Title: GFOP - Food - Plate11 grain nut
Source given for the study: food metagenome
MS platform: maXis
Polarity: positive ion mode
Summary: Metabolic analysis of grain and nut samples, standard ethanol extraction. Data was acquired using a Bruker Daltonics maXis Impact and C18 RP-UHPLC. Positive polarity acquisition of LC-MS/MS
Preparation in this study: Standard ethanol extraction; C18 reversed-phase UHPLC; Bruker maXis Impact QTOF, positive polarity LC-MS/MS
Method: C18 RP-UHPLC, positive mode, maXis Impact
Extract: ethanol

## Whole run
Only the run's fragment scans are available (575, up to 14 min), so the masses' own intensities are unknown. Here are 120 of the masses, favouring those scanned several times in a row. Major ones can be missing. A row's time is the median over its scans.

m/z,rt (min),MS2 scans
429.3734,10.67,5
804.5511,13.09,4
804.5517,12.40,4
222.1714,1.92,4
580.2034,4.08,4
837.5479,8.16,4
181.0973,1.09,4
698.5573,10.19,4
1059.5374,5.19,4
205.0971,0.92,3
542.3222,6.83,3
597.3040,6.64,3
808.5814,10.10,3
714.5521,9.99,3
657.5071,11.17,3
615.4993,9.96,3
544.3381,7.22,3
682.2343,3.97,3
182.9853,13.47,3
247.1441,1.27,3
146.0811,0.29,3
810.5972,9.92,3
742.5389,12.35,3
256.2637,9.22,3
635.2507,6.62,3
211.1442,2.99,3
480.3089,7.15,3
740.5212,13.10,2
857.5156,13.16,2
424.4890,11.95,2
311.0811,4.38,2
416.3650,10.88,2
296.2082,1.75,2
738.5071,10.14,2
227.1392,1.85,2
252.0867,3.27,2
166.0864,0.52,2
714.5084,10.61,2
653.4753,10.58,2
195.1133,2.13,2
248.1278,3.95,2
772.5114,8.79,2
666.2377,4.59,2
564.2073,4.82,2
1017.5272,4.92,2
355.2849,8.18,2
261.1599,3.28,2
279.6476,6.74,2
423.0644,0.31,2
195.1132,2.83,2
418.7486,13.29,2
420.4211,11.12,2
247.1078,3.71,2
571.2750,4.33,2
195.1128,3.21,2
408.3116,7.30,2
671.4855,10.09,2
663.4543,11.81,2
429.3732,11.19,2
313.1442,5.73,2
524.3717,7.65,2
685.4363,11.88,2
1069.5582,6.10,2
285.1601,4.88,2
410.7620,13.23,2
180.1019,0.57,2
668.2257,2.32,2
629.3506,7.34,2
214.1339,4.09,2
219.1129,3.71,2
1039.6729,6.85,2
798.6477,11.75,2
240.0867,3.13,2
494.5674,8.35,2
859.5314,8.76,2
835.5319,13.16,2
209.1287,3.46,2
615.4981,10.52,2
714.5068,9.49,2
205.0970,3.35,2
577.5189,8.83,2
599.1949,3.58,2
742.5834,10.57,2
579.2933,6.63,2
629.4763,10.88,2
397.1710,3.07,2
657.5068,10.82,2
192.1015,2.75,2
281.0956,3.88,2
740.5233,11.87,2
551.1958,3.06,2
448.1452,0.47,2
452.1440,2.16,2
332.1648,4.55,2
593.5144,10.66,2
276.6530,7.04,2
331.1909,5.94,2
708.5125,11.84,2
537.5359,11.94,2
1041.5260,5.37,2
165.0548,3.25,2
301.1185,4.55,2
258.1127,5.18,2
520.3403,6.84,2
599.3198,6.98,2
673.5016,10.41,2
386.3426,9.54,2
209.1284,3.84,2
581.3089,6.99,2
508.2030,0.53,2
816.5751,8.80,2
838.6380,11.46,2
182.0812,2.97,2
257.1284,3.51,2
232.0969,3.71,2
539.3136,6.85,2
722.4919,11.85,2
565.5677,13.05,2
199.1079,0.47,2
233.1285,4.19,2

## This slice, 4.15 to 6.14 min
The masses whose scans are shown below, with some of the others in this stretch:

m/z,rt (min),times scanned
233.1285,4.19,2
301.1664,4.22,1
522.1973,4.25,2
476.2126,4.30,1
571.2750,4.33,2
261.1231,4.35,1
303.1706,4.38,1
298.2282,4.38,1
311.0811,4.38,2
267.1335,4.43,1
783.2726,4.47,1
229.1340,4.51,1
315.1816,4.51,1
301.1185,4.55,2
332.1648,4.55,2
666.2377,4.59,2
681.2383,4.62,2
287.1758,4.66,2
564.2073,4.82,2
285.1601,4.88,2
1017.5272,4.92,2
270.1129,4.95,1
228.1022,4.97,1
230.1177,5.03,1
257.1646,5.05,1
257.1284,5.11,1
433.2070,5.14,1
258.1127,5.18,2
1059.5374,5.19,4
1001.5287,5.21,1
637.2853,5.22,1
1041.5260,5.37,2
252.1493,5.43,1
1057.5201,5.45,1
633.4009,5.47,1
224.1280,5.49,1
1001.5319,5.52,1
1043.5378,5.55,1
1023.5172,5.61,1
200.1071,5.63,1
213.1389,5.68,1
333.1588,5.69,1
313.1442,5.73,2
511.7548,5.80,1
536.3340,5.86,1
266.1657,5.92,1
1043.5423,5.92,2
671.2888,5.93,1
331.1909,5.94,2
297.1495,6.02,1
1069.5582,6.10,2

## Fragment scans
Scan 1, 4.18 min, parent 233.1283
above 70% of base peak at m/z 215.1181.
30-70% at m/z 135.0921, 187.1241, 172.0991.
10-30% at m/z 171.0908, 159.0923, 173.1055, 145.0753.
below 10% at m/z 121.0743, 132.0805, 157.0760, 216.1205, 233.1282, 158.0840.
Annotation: C13H17N2O2+; most likely C13H16N2O2 as [M+H]+. No structure assigned. Confidence 0.95.
Peaks:
- 233.1282 C13H17N2O2+ (precursor)
- 215.1181 C13H15N2O+ (H2O lost)
- 187.1241 C12H15N2+ (CH2O2 lost)
- 172.0991 C11H12N2+•
- 159.0923 C10H11N2+ (C3H6O2 lost)
- 157.0760 C10H9N2+ (C3H8O2 lost)
- 135.0921 C8H11N2+ (C5H6O2 lost)
- 132.0805 C9H10N+
Possible structures for C13H16N2O2 [M+H]+ (probability):
- Cc1nc(C)c(Cc2ccc(CO)o2)nc1C (in silico), p=0.12
- 1-(furan-2-yl)-2-(3,5,6-trimethylpyrazin-2-yl)ethanol, Cc1nc(C)c(CC(O)c2ccco2)nc1C, p=0.04
- something else, p=0.84

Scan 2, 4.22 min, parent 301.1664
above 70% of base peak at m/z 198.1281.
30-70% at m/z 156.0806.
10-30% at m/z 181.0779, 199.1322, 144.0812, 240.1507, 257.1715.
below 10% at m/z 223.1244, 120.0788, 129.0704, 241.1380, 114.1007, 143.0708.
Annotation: Tentative composition C16H21N4O2+. Confidence 0.58.
Peaks:
- 240.1507 C15H18N3+ (CH3NO2 lost)
- 223.1244 C15H15N2+ (CH6N2O2 lost)
- 198.1281 C14H16N+
- 156.0806 C11H10N+
- 144.0812 C10H10N+
- 129.0704 C10H9+

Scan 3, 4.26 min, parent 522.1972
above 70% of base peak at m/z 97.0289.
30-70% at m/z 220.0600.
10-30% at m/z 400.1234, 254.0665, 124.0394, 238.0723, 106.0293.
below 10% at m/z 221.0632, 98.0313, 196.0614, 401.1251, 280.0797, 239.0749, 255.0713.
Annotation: C25H32NO11+; most likely C25H31NO11 as [M+H]+. No structure assigned. Confidence 0.96. Likely class: Organooxygen compounds.
Peaks:
- 400.1234 C17H22NO10+
- 254.0665 C11H12NO6+
- 238.0723 C11H12NO5+
- 220.0600 C11H10NO4+
- 196.0614 C9H10NO4+
- 124.0394 C6H6NO2+
- 106.0293 C6H4NO+
- 97.0289 C5H5O2+
Possible structures for C25H31NO11 [M+H]+ (probability):
- O=C(OCC1(O)COC(OC2C(OCCc3ccccc3)OC(CO)C(O)C2O)C1O)c1cccnc1 (in silico), p=0.17
- something else, p=0.83

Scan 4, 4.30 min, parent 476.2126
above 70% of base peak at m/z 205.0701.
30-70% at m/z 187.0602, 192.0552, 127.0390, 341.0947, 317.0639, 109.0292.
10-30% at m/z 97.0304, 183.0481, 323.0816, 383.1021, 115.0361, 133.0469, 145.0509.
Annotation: Composition C21H34NO11+; not identified further.

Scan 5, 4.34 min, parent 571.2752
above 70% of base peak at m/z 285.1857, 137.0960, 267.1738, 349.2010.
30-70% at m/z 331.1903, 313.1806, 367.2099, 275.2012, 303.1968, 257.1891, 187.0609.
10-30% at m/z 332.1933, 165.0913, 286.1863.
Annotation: C28H43O12+; most likely C28H42O12 as [M+H]+. No structure assigned. Confidence 0.95.
Peaks:
- 349.2010 C20H29O5+
- 331.1903 C20H27O4+
- 313.1806 C20H25O3+
- 303.1968 C19H27O3+
- 285.1857 C19H25O2+
- 275.2012 C18H27O2+
- 267.1738 C19H23O+
- 187.0609 C8H11O5+
- 165.0913 C10H13O2+
- 137.0960 C9H13O+

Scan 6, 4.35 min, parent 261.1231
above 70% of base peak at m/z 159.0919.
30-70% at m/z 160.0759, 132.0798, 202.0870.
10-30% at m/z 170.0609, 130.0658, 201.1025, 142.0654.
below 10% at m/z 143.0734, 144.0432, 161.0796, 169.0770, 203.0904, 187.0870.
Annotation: [M+H]+ of C14H16N2O3; best candidate, uncertain: methyl (2S)-2-acetamido-3-(1H-indol-3-yl)propanoate, COC(=O)C(Cc1c[nH]c2ccccc12)NC(C)=O. Confidence 0.62. Likely class: Carboxylic acids and derivatives.
Peaks:
- 202.0870 C12H12NO2+ (C2H5NO lost)
- 201.1025 C12H13N2O+ (C2H4O2 lost)
- 170.0609 C11H8NO+ (C3H9NO2 lost)
- 169.0770 C11H9N2+ (C3H8O3 lost)
- 160.0759 C10H10NO+
- 159.0919 C10H11N2+
- 142.0654 C10H8N+
- 130.0658 C9H8N+
Possible structures for C14H16N2O3 [M+H]+ (probability):
- methyl (2S)-2-acetamido-3-(1H-indol-3-yl)propanoate, COC(=O)C(Cc1c[nH]c2ccccc12)NC(C)=O, p=0.62
- N-acetyl-N-[2-(5-hydroxy-1H-indol-3-yl)ethyl]acetamide, CC(=O)N(CCc1c[nH]c2ccc(O)cc12)C(C)=O, p=0.06
- something else, p=0.32

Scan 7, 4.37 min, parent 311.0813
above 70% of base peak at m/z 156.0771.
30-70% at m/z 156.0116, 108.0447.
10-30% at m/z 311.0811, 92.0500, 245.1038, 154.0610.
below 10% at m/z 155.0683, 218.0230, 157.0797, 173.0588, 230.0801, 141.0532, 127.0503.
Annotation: [M+H]+ of C12H14N4O4S, probably Sulfadimethoxine, COc1cc(NS(=O)(=O)c2ccc(N)cc2)nc(OC)n1. Confidence 0.79. Likely class: Benzene and substituted derivatives.
Peaks:
- 311.0811 C12H15N4O4S+ (precursor)
- 245.1038 C12H13N4O2+ (H2O2S lost)
- 218.0230 C6H8N3O4S+ (piece *S(=O)(=O)Nc1cc(OC)nc(OC)n1)
- 156.0771 C6H10N3O2+ (piece *Nc1cc(OC)nc(OC)n1)
- 156.0116 C6H6NO2S+ (piece *S(=O)(=O)c1ccc(N)cc1)
- 154.0610 C6H8N3O2+ (piece *Nc1cc(OC)nc(OC)n1)
- 108.0447 C6H6NO+
- 92.0500 C6H6N+ (piece *c1ccc(N)cc1)
Possible structures for C12H14N4O4S [M+H]+ (probability):
- Sulfadimethoxine, COc1cc(NS(=O)(=O)c2ccc(N)cc2)nc(OC)n1, p=0.79
- sulphamoprine, COc1cc(OC)nc(NS(=O)(=O)c2ccc(N)cc2)n1, p=0.09
- Sulfadoxine, COc1ncnc(NS(=O)(=O)c2ccc(N)cc2)c1OC, p=0.05
- something else, p=0.07

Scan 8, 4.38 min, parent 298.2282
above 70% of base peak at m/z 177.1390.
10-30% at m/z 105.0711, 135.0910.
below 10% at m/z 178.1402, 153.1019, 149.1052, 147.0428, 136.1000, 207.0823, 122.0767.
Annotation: Tentative formulas, best first: C19H28N3+ 0.13. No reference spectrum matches.

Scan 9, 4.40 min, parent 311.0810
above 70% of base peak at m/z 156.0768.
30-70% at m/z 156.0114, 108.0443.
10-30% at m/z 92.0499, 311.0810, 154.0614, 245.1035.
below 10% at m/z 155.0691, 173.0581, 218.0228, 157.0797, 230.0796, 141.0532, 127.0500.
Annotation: [M+H]+ of C12H14N4O4S, probably Sulfadimethoxine, COc1cc(NS(=O)(=O)c2ccc(N)cc2)nc(OC)n1. Confidence 0.79. Likely class: Benzene and substituted derivatives.
Peaks:
- 311.0810 C12H15N4O4S+ (precursor)
- 245.1035 C12H13N4O2+ (H2O2S lost)
- 218.0228 C6H8N3O4S+ (piece *S(=O)(=O)Nc1cc(OC)nc(OC)n1)
- 156.0768 C6H10N3O2+ (piece *Nc1cc(OC)nc(OC)n1)
- 156.0114 C6H6NO2S+ (piece *S(=O)(=O)c1ccc(N)cc1)
- 154.0614 C6H8N3O2+ (piece *Nc1cc(OC)nc(OC)n1)
- 108.0443 C6H6NO+
- 92.0499 C6H6N+ (piece *c1ccc(N)cc1)
Possible structures for C12H14N4O4S [M+H]+ (probability):
- Sulfadimethoxine, COc1cc(NS(=O)(=O)c2ccc(N)cc2)nc(OC)n1, p=0.79
- sulphamoprine, COc1cc(OC)nc(NS(=O)(=O)c2ccc(N)cc2)n1, p=0.09
- Sulfadoxine, COc1ncnc(NS(=O)(=O)c2ccc(N)cc2)c1OC, p=0.05
- something else, p=0.07

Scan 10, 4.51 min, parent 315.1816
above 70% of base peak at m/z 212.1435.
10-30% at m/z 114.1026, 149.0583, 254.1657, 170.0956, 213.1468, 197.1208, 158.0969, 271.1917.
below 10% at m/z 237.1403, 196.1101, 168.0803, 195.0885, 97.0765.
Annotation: Precursor loses CO2 to 271.1917. Tentative formulas, best first: C17H23N4O2+ 0.63. If right, neutral C17H22N4O2, [M+H]+. Assuming C17H23N4O2+: assigned product ions: 271.1917 C16H23N4+, 254.1657 C16H20N3+, 212.1435 C15H18N+, 195.0885 C8H11N4O2+, 168.0803 C12H10N+, 158.0969 C11H12N+, 114.1026 C5H12N3+, 97.0765 C5H9N2+. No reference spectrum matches.

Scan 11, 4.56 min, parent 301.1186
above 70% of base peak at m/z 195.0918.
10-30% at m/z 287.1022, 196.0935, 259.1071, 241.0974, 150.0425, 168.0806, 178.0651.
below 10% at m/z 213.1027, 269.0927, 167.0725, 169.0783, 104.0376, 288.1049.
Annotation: C16H17N2O4+; most likely C16H16N2O4 as [M+H]+. No structure assigned. Confidence 1.00. Likely class: Carboxylic acids and derivatives.
Peaks:
- 287.1022 C15H15N2O4+ (CH2 lost)
- 269.0927 C15H13N2O3+ (CH4O lost)
- 241.0974 C14H13N2O2+ (C2H4O2 lost)
- 213.1027 C13H13N2O+ (C3H4O3 lost)
- 195.0918 C13H11N2+
- 178.0651 C13H8N+
- 168.0806 C12H10N+
- 150.0425 C7H6N2O2+•
Possible structures for C16H16N2O4 [M+H]+ (probability):
- COC(=O)c1ccc(NC(Cc2ccccc2)C(=O)O)cn1 (in silico), p=0.22
- something else, p=0.78

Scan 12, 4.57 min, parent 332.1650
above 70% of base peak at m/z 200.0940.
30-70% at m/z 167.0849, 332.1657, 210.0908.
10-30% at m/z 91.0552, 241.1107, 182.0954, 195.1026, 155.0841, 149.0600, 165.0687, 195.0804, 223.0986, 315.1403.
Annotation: Composition C22H22NO2+; not identified further. A better scan would help confirm this.

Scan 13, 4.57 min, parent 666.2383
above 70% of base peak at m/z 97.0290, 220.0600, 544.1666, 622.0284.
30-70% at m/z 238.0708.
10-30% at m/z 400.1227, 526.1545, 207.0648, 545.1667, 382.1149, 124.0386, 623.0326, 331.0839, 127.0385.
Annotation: Tentative composition C31H40NO15+. Confidence 0.53.
Peaks:
- 545.1667 C27H29O12+
- 544.1666 C23H30NO14+
- 526.1545 C23H28NO13+
- 382.1149 C17H20NO9+
- 331.0839 C20H13NO4+•
- 238.0708 C11H12NO5+
- 220.0600 C11H10NO4+
- 207.0648 C11H11O4+
- 127.0385 C6H7O3+
- 124.0386 C6H6NO2+
- 97.0290 C5H5O2+

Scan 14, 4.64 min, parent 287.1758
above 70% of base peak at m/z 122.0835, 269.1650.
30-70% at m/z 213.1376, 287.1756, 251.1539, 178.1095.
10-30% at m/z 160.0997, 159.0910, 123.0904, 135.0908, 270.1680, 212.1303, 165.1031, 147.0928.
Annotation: C17H23N2O2+; most likely C17H22N2O2 as [M+H]+. No structure assigned. Confidence 0.98.
Peaks:
- 269.1650 C17H21N2O+ (H2O lost)
- 251.1539 C17H19N2+ (2 H2O lost)
- 212.1303 C14H16N2+•
- 178.1095 C10H14N2O+•
- 165.1031 C9H13N2O+
- 160.0997 C10H12N2+•
- 147.0928 C9H11N2+
- 122.0835 C7H10N2+•

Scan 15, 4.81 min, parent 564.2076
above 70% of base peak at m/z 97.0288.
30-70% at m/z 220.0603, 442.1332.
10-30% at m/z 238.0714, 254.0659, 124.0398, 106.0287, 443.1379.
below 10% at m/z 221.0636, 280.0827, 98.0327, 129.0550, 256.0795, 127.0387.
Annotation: Tentative composition C27H34NO12+. Confidence 0.62.
Peaks:
- 280.0827 C13H14NO6+
- 254.0659 C11H12NO6+
- 238.0714 C11H12NO5+
- 220.0603 C11H10NO4+
- 129.0550 C6H9O3+
- 127.0387 C6H7O3+
- 124.0398 C6H6NO2+
- 106.0287 C6H4NO+
- 97.0288 C5H5O2+

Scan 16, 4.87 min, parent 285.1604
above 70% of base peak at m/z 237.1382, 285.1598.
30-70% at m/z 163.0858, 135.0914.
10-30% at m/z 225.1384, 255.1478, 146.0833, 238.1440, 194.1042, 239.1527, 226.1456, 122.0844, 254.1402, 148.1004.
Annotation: Precursor loses C2H4O2 to 225.1384. Fragments with one fitting formula: 135.0914 C8H11N2+. No formula scored well. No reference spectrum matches.

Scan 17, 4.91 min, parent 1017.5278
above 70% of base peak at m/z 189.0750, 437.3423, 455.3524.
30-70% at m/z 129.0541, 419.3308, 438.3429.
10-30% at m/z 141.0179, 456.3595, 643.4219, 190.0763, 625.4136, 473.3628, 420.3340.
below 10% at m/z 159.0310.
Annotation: C50H81O21+; most likely C50H80O21 as [M+H]+. No structure assigned. Confidence 0.91.
Peaks:
- 643.4219 C38H59O8+
- 473.3628 C30H49O4+
- 456.3595 C30H48O3+•
- 455.3524 C30H47O3+
- 437.3423 C30H45O2+
- 419.3308 C30H43O+
- 141.0179 C6H5O4+
- 129.0541 C6H9O3+

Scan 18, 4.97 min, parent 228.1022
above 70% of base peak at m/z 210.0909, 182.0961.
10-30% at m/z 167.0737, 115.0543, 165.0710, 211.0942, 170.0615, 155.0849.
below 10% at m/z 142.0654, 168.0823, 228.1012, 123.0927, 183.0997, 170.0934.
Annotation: C14H14NO2+; most likely C14H13NO2 as [M+H]+. No structure assigned. A better scan would help confirm this. Confidence 0.91.
Peaks:
- 228.1012 C14H14NO2+ (precursor)
- 210.0909 C14H12NO+ (H2O lost)
- 182.0961 C13H12N+ (CH2O2 lost)
- 167.0737 C12H9N+•
- 165.0710 C13H9+ (CH5NO2 lost)
- 155.0849 C12H11+ (C2H3NO2 lost)
- 142.0654 C10H8N+ (C4H6O2 lost)
- 115.0543 C9H7+

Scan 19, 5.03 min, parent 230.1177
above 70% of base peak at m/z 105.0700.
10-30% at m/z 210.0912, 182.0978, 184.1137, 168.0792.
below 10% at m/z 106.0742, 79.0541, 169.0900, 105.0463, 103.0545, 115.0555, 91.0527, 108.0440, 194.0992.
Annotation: Tentative composition C14H16NO2+. This spectrum alone may not be enough to confirm it. Confidence 0.84.
Peaks:
- 108.0440 C6H6NO+
- 105.0700 C8H9+
- 103.0545 C8H7+
- 79.0541 C6H7+

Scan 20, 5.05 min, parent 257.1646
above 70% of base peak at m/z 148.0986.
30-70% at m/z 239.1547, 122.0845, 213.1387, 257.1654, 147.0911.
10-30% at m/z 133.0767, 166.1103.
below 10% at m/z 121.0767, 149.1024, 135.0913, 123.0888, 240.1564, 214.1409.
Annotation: C16H21N2O+; most likely C16H20N2O as [M+H]+. No structure assigned. Confidence 0.98.
Peaks:
- 257.1654 C16H21N2O+ (precursor)
- 239.1547 C16H19N2+ (H2O lost)
- 213.1387 C14H17N2+ (C2H4O lost)
- 166.1103 C9H14N2O+•
- 147.0911 C9H11N2+
- 135.0913 C8H11N2+
- 133.0767 C8H9N2+
- 122.0845 C7H10N2+•
- 121.0767 C7H9N2+

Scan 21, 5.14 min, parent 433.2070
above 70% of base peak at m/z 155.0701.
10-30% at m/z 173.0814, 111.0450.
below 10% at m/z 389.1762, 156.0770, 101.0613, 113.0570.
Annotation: [M+H]+ of C20H32O10; best candidate, uncertain: 1,4,7,14,17,20-hexaoxacyclohexacosane-8,13,21,26-tetrone, O=C1CCCCC(=O)OCCOCCOC(=O)CCCCC(=O)OCCOCCO1. Confidence 0.65. Likely class: Carboxylic acids and derivatives.
Peaks:
- 173.0814 C8H13O4+
- 155.0701 C8H11O3+
- 111.0450 C6H7O2+
Possible structures for C20H32O10 [M+H]+ (probability):
- 1,4,7,14,17,20-hexaoxacyclohexacosane-8,13,21,26-tetrone, O=C1CCCCC(=O)OCCOCCOC(=O)CCCCC(=O)OCCOCCO1, p=0.65
- something else, p=0.35

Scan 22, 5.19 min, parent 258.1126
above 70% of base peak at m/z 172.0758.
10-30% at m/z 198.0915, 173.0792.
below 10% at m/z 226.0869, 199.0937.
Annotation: Tentative composition C15H16NO3+. Confidence 0.58.
Peaks:
- 226.0869 C14H12NO2+ (CH4O lost)
- 198.0915 C13H12NO+ (C2H4O2 lost)
- 172.0758 C11H10NO+ (C4H6O2 lost)

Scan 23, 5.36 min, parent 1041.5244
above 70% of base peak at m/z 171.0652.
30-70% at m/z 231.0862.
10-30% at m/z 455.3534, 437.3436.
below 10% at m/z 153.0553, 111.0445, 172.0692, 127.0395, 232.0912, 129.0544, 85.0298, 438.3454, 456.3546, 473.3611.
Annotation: Tentative composition C52H81O21+. Confidence 0.77.
Peaks:
- 455.3534 C30H47O3+
- 437.3436 C30H45O2+
- 231.0862 C10H15O6+
- 171.0652 C8H11O4+
- 153.0553 C8H9O3+
- 129.0544 C6H9O3+
- 127.0395 C6H7O3+
- 111.0445 C6H7O2+

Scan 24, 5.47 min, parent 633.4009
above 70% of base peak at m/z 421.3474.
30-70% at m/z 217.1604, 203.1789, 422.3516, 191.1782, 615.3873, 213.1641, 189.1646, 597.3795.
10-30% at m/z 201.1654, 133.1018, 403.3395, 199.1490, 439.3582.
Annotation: C36H57O9+; most likely C36H56O9 as [M+H]+. No structure assigned. Confidence 0.79.
Peaks:
- 597.3795 C36H53O7+ (2 H2O lost)
- 439.3582 C30H47O2+
- 421.3474 C30H45O+
- 213.1641 C16H21+
- 203.1789 C15H23+
- 199.1490 C15H19+
- 189.1646 C14H21+
- 133.1018 C10H13+

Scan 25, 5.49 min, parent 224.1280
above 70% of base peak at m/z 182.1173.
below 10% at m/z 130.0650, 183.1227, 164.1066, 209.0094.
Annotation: Tentative composition C12H18NO3+. Confidence 0.82.
Peaks:
- 182.1173 C10H16NO2+ (C2H2O lost)
- 164.1066 C10H14NO+ (C2H4O2 lost)
- 130.0650 C9H8N+

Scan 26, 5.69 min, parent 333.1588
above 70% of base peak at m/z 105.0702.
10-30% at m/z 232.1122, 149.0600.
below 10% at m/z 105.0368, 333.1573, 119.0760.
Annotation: C21H21N2O2+; most likely C21H20N2O2 as [M+H]+. No structure assigned. Confidence 0.79.
Peaks:
- 333.1573 C21H21N2O2+ (precursor)
- 232.1122 C17H14N+
- 149.0600 C9H9O2+
- 105.0702 C8H9+

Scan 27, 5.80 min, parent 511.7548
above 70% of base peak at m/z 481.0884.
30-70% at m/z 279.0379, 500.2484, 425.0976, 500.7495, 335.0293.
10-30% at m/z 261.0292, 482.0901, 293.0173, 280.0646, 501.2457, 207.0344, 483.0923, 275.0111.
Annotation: No formula scored well. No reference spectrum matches.

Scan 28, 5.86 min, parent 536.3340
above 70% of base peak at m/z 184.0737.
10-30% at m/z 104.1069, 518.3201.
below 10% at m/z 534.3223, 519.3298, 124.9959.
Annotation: C26H51NO8P+; most likely C26H50NO8P as [M+H]+. No structure assigned. Confidence 0.78. Likely class: Glycerophospholipids.
Peaks:
- 184.0737 C5H15NO4P+
- 104.1069 C5H14NO+

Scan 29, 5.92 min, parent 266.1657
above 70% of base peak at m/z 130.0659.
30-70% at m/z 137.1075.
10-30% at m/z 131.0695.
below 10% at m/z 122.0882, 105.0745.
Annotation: C17H20N3+; most likely C17H19N3 as [M+H]+. No structure assigned. Confidence 0.83. Likely class: Indoles and derivatives.
Peaks:
- 137.1075 C8H13N2+
- 130.0659 C9H8N+

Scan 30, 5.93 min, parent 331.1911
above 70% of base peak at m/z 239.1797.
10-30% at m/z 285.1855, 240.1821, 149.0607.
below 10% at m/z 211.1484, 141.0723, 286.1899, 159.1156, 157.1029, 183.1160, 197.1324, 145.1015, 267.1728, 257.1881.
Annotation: Precursor loses CH2O2 to 285.1855. Tentative formulas, best first: C20H27O4+ 0.84. If right, neutral C20H26O4, [M+H]+. Assuming C20H27O4+: peaks explained: 285.1855 C19H25O2+, 239.1797 C18H23+, 211.1484 C16H19+, 197.1324 C15H17+, 149.0607 C9H9O2+, 145.1015 C11H13+. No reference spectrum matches.

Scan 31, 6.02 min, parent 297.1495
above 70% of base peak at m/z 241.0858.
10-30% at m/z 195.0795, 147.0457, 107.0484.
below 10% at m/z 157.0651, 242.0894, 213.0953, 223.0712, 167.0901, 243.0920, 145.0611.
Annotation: Tentative formulas, best first: C19H21O3+ 0.43. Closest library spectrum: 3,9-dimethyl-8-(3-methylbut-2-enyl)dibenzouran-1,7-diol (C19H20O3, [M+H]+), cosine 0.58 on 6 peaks; too weak to name it.

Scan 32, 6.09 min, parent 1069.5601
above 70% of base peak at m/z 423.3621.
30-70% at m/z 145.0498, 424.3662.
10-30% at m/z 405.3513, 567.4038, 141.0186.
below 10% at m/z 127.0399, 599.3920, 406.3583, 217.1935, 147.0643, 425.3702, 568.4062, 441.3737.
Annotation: Likely Soyasaponin bg, CC1=C(O)C(=O)CC(OC2CC(C)(C)CC3C4=CCC5C6(C)CCC(OC7OC(C(=O)O)C(O)C(O)C7OC7OC(CO)C(O)C(O)C7OC7OC(C)C(O)C(O)C7O)C(C)(CO)C6CCC5(C)C4(C)CCC23C)O1 or a close isomer (C54H84O21, [M+H]+). Confidence 0.72.
Peaks:
- 441.3737 C30H49O2+
- 423.3621 C30H47O+
- 405.3513 C30H45+
- 145.0498 C6H9O4+
- 141.0186 C6H5O4+
- 127.0399 C6H7O3+

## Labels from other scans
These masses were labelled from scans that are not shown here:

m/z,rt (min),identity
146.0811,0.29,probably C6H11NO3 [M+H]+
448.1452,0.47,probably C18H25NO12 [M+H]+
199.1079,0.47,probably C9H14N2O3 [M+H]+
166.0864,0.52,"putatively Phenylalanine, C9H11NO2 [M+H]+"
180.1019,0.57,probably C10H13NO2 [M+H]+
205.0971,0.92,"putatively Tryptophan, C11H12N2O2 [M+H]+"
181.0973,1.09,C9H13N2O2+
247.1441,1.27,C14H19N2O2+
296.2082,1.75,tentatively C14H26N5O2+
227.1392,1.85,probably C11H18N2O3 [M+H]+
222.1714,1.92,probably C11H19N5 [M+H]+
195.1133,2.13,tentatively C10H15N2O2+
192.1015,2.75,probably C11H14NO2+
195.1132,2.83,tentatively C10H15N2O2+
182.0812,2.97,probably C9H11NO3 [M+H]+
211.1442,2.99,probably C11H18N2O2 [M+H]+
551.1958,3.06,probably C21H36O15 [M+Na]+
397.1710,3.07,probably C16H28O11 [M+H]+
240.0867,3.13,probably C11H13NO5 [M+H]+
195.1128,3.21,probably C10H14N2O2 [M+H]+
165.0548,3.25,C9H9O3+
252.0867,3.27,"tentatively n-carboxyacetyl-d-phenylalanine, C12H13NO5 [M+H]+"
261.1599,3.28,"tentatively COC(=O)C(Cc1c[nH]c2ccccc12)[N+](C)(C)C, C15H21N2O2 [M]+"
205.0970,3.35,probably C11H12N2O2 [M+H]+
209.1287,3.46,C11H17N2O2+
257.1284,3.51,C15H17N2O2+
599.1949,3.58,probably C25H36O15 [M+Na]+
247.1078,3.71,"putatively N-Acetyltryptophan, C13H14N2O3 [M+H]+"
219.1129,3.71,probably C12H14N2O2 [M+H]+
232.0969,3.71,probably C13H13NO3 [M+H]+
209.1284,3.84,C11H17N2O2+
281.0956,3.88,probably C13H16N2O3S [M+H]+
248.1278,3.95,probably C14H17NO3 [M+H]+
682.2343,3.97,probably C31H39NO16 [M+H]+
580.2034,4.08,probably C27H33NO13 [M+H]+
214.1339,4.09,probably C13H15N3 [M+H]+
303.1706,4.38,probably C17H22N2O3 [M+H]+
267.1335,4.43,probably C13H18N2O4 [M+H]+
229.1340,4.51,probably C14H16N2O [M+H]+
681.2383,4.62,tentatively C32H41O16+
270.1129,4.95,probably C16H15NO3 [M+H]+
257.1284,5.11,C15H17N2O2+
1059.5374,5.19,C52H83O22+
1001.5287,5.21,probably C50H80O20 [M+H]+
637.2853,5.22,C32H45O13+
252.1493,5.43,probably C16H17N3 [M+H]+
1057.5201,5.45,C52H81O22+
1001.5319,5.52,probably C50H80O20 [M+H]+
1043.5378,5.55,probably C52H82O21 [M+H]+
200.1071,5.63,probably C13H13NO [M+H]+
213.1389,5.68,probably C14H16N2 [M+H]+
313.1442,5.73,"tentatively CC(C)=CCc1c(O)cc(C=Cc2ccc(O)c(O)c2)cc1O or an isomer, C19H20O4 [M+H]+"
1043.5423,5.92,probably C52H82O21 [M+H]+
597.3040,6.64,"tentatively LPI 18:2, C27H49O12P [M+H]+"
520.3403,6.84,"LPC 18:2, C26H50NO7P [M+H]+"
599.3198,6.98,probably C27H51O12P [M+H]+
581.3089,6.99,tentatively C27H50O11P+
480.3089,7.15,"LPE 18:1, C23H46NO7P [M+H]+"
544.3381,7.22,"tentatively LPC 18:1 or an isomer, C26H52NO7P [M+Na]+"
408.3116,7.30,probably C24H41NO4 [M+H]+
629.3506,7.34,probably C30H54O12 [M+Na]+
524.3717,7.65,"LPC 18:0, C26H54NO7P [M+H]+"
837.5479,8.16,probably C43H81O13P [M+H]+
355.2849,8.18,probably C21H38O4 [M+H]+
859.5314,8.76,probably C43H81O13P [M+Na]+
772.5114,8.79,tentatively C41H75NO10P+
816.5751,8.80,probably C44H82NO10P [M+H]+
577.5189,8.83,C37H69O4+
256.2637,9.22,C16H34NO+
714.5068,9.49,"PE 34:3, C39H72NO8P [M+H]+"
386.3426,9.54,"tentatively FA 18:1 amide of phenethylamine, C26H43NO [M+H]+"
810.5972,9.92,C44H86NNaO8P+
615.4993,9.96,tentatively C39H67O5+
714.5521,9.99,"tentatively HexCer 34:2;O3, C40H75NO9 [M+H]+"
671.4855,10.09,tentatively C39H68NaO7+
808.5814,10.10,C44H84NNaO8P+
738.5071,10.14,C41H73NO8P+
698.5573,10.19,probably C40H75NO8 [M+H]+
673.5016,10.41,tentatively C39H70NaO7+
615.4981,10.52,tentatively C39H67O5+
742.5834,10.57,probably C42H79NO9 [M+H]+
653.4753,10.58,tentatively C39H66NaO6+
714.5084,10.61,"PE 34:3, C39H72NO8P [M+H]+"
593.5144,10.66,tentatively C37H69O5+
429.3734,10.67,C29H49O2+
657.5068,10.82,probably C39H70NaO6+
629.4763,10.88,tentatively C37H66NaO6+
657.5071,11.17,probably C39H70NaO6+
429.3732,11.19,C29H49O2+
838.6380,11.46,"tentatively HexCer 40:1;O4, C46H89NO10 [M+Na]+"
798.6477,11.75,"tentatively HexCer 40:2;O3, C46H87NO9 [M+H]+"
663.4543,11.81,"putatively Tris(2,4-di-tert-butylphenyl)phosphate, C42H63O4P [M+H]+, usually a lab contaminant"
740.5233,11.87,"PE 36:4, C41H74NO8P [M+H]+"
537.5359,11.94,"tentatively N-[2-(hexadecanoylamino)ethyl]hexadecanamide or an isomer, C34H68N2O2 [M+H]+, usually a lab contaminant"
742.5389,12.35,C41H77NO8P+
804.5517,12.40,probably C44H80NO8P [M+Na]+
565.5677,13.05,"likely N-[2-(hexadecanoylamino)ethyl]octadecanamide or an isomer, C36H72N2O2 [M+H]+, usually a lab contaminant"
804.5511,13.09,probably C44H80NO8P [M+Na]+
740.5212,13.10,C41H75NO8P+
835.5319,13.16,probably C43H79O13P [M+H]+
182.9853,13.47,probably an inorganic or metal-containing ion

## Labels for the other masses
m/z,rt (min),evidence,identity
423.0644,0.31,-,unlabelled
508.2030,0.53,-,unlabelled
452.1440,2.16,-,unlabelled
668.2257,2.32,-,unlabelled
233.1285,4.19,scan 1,probably C13H16N2O2 [M+H]+
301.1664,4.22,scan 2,tentatively C16H21N4O2+
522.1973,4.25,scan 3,probably C25H31NO11 [M+H]+
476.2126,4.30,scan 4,probably C21H34NO11+
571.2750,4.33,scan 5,probably C28H42O12 [M+H]+
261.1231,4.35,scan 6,"tentatively methyl (2S)-2-acetamido-3-(1H-indol-3-yl)propanoate, C14H16N2O3 [M+H]+"
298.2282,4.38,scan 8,unlabelled
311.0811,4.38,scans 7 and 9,"likely Sulfadimethoxine, C12H14N4O4S [M+H]+, often an added standard"
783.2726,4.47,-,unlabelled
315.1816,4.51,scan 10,unlabelled
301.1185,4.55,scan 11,probably C16H16N2O4 [M+H]+
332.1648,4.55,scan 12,probably C22H22NO2+
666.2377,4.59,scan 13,tentatively C31H40NO15+
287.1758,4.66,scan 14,probably C17H22N2O2 [M+H]+
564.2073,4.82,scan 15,tentatively C27H34NO12+
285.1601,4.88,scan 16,unlabelled
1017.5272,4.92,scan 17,probably C50H80O21 [M+H]+
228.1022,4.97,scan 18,probably C14H13NO2 [M+H]+
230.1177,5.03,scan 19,tentatively C14H16NO2+
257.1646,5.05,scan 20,probably C16H20N2O [M+H]+
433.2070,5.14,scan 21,"tentatively 1,4,7,14,17,20-hexaoxacyclohexacosane-8,13,21,26-tetrone, C20H32O10 [M+H]+, usually a lab contaminant"
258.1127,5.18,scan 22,tentatively C15H16NO3+
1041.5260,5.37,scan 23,tentatively C52H81O21+
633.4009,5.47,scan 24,probably C36H56O9 [M+H]+
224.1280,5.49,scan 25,tentatively C12H18NO3+
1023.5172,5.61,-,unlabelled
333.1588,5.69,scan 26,probably C21H20N2O2 [M+H]+
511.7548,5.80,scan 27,unlabelled
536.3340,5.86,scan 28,probably C26H50NO8P [M+H]+
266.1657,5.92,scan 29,probably C17H19N3 [M+H]+
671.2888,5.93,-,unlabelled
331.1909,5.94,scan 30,unlabelled
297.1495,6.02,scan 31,unlabelled
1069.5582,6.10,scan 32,"likely Soyasaponin bg or an isomer, C54H84O21 [M+H]+"
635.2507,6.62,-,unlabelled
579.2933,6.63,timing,probably [M+H-H2O]+ of the molecule that gives 597.3040 (tentatively LPI 18:2)
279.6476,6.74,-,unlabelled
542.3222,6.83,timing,probably [M+Na]+ of the molecule that gives 520.3403 (LPC 18:2)
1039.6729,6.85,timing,probably [2M+H]+ of the molecule that gives 520.3403 (LPC 18:2)
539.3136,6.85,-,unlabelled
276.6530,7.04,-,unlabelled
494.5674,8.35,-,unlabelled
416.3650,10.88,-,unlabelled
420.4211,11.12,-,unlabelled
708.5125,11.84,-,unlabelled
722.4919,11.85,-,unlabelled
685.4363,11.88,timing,"probably [M+Na]+ of the molecule that gives 663.4543 (putatively Tris(2,4-di-tert-butylphenyl)phosphate), usually a lab contaminant"
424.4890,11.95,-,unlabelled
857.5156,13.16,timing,probably [M+Na]+ of the molecule that gives 835.5319 (C43H79O13P)
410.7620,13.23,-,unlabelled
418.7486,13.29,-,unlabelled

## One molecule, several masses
- At 6.64 min, 2 masses probably come from one molecule, tentatively LPI 18:2 (C27H49O12P): 597.3040 [M+H]+ and 579.2933 [M+H-H2O]+.
- At 6.84 min, 3 masses probably come from one molecule, LPC 18:2 (C26H50NO7P): 520.3403 [M+H]+, 542.3222 [M+Na]+ and 1039.6729 [2M+H]+.
- At 11.81 min, 2 masses probably come from one molecule, putatively Tris(2,4-di-tert-butylphenyl)phosphate (C42H63O4P), usually a lab contaminant: 663.4543 [M+H]+ and 685.4363 [M+Na]+.
- At 13.16 min, 2 masses probably come from one molecule, C43H79O13P: 835.5319 [M+H]+ and 857.5156 [M+Na]+.